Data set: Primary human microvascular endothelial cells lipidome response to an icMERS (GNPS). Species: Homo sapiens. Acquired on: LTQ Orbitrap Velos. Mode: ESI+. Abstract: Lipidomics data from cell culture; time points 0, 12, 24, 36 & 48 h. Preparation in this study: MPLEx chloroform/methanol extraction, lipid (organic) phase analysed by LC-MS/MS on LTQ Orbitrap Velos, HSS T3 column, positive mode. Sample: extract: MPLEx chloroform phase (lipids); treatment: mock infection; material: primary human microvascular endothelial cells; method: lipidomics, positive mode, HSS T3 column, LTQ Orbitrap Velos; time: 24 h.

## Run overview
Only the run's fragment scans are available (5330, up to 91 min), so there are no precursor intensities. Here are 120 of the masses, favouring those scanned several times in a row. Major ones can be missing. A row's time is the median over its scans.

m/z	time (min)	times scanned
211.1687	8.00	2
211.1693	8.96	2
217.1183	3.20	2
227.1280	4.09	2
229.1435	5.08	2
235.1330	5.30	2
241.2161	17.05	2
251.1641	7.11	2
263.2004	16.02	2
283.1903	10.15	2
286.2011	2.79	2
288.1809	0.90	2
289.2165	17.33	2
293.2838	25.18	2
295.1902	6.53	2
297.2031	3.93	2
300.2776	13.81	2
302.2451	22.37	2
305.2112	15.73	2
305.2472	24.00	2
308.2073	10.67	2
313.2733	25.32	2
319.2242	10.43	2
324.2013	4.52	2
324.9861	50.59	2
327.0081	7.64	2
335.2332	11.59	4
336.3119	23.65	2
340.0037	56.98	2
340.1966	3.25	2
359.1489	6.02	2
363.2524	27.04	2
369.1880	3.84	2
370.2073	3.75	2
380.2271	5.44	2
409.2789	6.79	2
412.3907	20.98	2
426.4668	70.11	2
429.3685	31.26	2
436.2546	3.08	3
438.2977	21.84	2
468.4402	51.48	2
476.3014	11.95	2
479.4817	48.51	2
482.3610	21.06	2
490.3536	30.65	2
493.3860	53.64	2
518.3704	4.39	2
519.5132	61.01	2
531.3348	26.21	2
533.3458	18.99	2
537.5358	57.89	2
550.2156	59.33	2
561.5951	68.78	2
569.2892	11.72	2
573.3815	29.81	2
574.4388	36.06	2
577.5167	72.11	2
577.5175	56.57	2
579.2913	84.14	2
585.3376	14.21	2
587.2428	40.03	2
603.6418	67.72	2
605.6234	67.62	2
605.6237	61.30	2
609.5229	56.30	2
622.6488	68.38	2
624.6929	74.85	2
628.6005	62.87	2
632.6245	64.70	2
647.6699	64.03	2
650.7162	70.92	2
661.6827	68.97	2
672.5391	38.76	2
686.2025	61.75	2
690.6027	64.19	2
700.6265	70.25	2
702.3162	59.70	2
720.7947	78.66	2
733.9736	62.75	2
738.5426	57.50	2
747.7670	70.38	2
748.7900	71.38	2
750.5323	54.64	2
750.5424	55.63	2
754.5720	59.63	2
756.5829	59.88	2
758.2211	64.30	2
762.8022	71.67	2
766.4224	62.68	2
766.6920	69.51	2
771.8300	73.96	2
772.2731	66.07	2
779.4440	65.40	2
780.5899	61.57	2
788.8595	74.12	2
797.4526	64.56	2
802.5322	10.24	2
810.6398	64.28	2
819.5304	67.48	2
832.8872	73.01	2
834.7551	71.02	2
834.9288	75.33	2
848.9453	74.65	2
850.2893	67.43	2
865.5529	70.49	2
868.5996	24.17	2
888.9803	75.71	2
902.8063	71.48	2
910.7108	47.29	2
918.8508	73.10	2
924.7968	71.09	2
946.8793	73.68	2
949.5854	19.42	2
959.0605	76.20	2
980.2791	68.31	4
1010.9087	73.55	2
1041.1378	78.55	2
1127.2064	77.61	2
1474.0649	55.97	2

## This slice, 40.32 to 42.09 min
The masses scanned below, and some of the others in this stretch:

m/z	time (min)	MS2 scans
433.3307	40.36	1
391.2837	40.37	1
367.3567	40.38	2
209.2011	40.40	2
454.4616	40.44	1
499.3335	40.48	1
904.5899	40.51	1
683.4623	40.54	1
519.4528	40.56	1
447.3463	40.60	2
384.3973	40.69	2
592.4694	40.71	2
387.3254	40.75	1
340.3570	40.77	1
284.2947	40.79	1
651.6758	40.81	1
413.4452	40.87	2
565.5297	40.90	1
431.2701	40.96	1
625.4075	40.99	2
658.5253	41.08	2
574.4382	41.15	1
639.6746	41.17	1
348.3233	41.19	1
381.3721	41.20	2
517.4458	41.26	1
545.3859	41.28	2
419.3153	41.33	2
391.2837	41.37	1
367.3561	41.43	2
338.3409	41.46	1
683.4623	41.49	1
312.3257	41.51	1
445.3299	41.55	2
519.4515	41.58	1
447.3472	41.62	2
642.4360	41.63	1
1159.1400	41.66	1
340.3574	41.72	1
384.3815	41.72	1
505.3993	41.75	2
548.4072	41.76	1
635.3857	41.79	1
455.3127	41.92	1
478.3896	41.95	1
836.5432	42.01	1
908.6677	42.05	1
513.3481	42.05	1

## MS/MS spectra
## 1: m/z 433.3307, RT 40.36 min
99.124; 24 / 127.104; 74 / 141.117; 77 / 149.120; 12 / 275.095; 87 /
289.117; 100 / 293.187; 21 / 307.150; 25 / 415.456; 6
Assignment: Tentative composition C27H45O4+. A better scan would help confirm this. Much of the strong signal is not assigned to this ion.

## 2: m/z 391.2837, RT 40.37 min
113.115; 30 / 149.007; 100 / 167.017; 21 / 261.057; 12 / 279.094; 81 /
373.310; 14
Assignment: Tentative composition C24H39O4+. A better scan would help confirm this. Much of the strong signal is not assigned to this ion.

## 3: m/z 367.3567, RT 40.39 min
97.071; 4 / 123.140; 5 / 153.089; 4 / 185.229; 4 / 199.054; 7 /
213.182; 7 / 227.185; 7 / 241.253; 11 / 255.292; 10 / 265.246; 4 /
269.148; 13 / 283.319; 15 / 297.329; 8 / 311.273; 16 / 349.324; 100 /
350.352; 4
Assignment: Tentative composition C24H47O2+. Much of the strong signal is not assigned to this ion.

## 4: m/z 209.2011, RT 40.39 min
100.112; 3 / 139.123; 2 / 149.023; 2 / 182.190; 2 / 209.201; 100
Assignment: C13H25N2+; most likely C13H24N2 as [M+H]+. No structure assigned. (p = 0.89).
Peaks:
- 100.112 C6H14N+
- 139.123 C8H15N2+ loss of C5H10
- 182.190 C12H24N+ loss of HCN
- 209.201 C13H25N2+ (precursor)

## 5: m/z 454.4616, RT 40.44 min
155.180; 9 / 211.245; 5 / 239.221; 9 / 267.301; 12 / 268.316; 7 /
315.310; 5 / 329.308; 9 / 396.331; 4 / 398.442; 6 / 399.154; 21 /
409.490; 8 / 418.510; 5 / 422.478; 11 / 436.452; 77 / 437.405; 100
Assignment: Tentative composition C29H60NO2+. Much of the strong signal is not assigned to this ion.

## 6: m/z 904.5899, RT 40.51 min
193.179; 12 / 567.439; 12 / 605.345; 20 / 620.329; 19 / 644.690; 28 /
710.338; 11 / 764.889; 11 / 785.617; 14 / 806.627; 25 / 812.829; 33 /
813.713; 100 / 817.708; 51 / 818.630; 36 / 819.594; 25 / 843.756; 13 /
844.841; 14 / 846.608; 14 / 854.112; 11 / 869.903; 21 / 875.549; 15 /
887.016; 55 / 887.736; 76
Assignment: Tentative composition C47H87NO13P+. Much of the strong signal is not assigned to this ion.

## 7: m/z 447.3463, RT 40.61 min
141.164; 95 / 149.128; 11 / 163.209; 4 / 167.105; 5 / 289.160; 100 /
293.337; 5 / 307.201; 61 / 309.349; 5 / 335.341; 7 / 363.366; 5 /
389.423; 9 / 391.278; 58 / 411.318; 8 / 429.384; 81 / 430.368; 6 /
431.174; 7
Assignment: Tentative composition C28H47O4+. Much of the strong signal is not assigned to this ion.

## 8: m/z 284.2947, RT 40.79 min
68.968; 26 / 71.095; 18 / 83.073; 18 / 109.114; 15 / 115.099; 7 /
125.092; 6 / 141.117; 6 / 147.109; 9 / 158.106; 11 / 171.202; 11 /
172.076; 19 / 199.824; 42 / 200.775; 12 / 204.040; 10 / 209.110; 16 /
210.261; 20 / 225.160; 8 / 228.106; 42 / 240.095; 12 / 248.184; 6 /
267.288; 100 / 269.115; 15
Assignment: Tentative composition C18H38NO+.

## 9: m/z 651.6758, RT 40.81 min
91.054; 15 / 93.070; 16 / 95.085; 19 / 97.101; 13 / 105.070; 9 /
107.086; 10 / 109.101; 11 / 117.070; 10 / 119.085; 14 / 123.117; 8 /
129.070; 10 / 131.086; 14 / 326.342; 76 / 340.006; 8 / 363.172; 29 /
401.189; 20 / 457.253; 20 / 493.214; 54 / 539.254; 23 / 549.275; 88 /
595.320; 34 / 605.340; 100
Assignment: The ion at 326.342 would be the monomer if this is a proton-bound dimer. Small ions: 131.086 C10H11+, 129.070 C10H9+, 123.117 C9H15+, 119.085 C9H11+, 117.070 C9H9+, 109.101 C8H13+, 107.086 C8H11+, 105.070 C8H9+, 97.101 C7H13+, 95.085 C7H11+, 93.070 C7H9+, 91.054 C7H7+. Often a marker: 91.054 (benzyl or tropylium); isomers are possible. Formula: undetermined. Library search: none.

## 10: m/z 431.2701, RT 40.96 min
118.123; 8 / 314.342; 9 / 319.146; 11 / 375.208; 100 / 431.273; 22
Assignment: Neutral losses: C4H8 to 375.208. Small ions: 118.123 C6H16NO+. Formula: undetermined. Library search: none.

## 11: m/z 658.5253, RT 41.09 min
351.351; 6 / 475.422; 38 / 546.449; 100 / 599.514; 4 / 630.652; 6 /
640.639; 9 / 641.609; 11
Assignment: Candidate ion formulas, none certain: C37H72NO8+, score 0.42. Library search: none.

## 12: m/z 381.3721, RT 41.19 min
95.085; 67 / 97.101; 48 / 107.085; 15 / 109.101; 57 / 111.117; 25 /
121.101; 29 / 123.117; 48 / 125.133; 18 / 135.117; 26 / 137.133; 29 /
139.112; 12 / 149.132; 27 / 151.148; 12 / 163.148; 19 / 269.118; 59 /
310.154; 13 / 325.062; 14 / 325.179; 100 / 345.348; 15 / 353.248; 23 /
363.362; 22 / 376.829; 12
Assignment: Neutral losses: H2O to 363.362. Small ions: 163.148 C12H19+, 151.148 C11H19+, 149.132 C11H17+, 139.112 C9H15O+, 137.133 C10H17+, 135.117 C10H15+, 125.133 C9H17+, 123.117 C9H15+, 121.101 C9H13+, 111.117 C8H15+, 109.101 C8H13+, 107.085 C8H11+, 97.101 C7H13+, 95.085 C7H11+. Formula: undetermined. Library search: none.

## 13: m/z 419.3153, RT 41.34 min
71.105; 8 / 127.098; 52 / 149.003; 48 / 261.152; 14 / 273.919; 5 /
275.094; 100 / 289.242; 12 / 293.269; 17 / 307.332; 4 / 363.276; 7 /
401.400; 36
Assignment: Composition C26H43O4+; not identified further. A better scan would help confirm this. Much of the strong signal is not assigned to this ion.

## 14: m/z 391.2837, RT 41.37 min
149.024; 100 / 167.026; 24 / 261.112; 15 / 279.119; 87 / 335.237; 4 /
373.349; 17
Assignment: C24H39O4+; most likely C24H38O4 as [M+H]+. No structure assigned. Much of the strong signal is not assigned to this ion.

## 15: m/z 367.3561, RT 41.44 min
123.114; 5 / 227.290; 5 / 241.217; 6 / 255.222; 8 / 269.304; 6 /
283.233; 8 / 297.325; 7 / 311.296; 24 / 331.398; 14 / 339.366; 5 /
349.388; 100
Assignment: Tentative composition C24H47O2+. A better scan would help confirm this. Much of the strong signal is not assigned to this ion.

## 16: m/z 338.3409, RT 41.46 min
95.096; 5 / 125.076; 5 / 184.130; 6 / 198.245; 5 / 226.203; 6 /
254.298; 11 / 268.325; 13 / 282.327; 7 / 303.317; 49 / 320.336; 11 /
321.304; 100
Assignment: Tentative composition C22H44NO+.

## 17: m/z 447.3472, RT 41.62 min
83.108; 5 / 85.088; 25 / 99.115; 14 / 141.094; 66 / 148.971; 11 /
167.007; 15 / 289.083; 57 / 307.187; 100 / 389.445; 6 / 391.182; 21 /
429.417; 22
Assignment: Tentative composition C28H47O4+. A better scan would help confirm this. Much of the strong signal is not assigned to this ion.

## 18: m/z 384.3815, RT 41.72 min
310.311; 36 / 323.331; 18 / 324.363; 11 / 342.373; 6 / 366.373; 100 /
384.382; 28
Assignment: Tentatively the lipid NAE 22:0 (C24H49NO2, [M+H]+). (p = 0.51).
Peaks:
- 310.311 C20H40NO+ loss of C4H10O
- 323.331 C22H43O+ loss of C2H7NO
- 324.363 C22H46N+ loss of C2H4O2
- 342.373 C22H48NO+ loss of C2H2O
- 366.373 C24H48NO+ loss of H2O
- 384.382 C24H50NO2+ (precursor)

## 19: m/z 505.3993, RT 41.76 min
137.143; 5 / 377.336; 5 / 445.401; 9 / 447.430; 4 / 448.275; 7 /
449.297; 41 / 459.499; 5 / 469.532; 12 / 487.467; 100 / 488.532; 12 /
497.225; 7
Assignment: Tentative composition C30H53N2O4+. A better scan would help confirm this. Much of the strong signal is not assigned to this ion.

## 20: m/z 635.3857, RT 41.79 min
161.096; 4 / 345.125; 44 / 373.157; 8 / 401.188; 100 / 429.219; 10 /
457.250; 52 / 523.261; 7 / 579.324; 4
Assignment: Candidate ion formulas, none certain: C39H56O5P+, score 0.58. Top candidate: [M+H]+ of C39H55O5P. If C39H56O5P+: assigned product ions: 579.324 C35H48O5P+, 523.261 C31H40O5P+, 457.250 C27H38O4P+, 429.219 C25H34O4P+, 401.188 C23H30O4P+, 373.157 C21H26O4P+, 345.125 C19H22O4P+, 161.096 C11H13O+. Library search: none.

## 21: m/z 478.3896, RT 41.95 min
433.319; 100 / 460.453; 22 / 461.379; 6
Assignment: Candidate ion formulas, none certain: C29H52NO4+, score 0.30. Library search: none.

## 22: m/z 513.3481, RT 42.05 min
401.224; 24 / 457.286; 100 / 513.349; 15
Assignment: Tentative composition C32H50O3P+. (p = 0.72).
Peaks:
- 401.224 C24H34O3P+
- 457.286 C28H42O3P+ loss of C4H8
- 513.349 C32H50O3P+ (precursor)
Possible structures for C32H49O3P [M+H]+ (probability):
- CC(C)COp1oc2c(C(C)(C)C)cc(C(C)(C)C)cc2c2cc(C(C)(C)C)cc(C(C)(C)C)c2o1: 12%
- CCCCOp1oc2c(C(C)(C)C)cc(C(C)(C)C)cc2c2cc(C(C)(C)C)cc(C(C)(C)C)c2o1 (in silico): 8%
- CC(C)COp1oc2c(CC(C)C)cc(CC(C)C)cc2c2cc(CC(C)C)cc(CC(C)C)c2o1: 4%
- something else: 76%

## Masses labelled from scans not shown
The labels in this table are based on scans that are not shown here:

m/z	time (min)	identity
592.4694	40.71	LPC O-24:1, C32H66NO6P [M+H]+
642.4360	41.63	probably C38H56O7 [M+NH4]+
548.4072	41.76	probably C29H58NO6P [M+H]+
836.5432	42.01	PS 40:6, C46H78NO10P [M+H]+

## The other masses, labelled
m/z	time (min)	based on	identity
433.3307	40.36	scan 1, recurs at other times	tentatively C27H45O4+ (the spectrum may be mixed) (perhaps background, or a peak's tail)
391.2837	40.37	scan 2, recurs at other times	tentatively C24H39O4+ (the spectrum may be mixed) (perhaps background, or a peak's tail)
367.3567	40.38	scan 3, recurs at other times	tentatively C24H47O2+ (the spectrum may be mixed) (perhaps background, or a peak's tail)
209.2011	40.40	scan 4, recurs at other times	probably C13H24N2 [M+H]+ (perhaps background, or a peak's tail)
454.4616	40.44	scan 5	tentatively C29H60NO2+ (the spectrum may be mixed)
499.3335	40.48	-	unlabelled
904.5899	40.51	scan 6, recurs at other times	tentatively C47H87NO13P+ (the spectrum may be mixed) (perhaps background, or a peak's tail)
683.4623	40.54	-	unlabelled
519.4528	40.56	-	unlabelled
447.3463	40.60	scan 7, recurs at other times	tentatively C28H47O4+ (the spectrum may be mixed) (perhaps background, or a peak's tail)
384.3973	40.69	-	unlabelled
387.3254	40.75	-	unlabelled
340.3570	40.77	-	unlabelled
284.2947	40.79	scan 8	tentatively C18H38NO+
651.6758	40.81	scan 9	unlabelled
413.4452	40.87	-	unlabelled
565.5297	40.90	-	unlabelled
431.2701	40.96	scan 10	unlabelled
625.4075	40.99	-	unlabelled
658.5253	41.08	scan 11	unlabelled
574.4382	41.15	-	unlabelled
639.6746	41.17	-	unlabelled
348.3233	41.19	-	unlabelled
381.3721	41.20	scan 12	unlabelled
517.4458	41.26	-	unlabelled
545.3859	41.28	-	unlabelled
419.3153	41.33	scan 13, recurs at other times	probably C26H43O4+ (the spectrum may be mixed) (perhaps background, or a peak's tail)
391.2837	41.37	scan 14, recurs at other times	probably C24H38O4 [M+H]+ (the spectrum may be mixed) (perhaps background, or a peak's tail)
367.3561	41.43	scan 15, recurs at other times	tentatively C24H47O2+ (the spectrum may be mixed) (perhaps background, or a peak's tail)
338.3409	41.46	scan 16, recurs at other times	tentatively C22H44NO+ (perhaps background, or a peak's tail)
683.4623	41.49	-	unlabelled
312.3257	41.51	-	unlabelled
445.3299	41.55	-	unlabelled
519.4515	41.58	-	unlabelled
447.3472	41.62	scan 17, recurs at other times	tentatively C28H47O4+ (the spectrum may be mixed) (perhaps background, or a peak's tail)
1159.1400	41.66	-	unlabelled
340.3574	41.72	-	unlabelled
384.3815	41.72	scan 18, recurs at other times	tentatively NAE 22:0, C24H49NO2 [M+H]+ (perhaps background, or a peak's tail)
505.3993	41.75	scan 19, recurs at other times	tentatively C30H53N2O4+ (the spectrum may be mixed) (perhaps background, or a peak's tail)
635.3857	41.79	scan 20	unlabelled
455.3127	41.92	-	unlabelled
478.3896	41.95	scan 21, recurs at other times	unlabelled (perhaps background, or a peak's tail)
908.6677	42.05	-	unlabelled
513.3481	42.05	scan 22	tentatively C32H50O3P+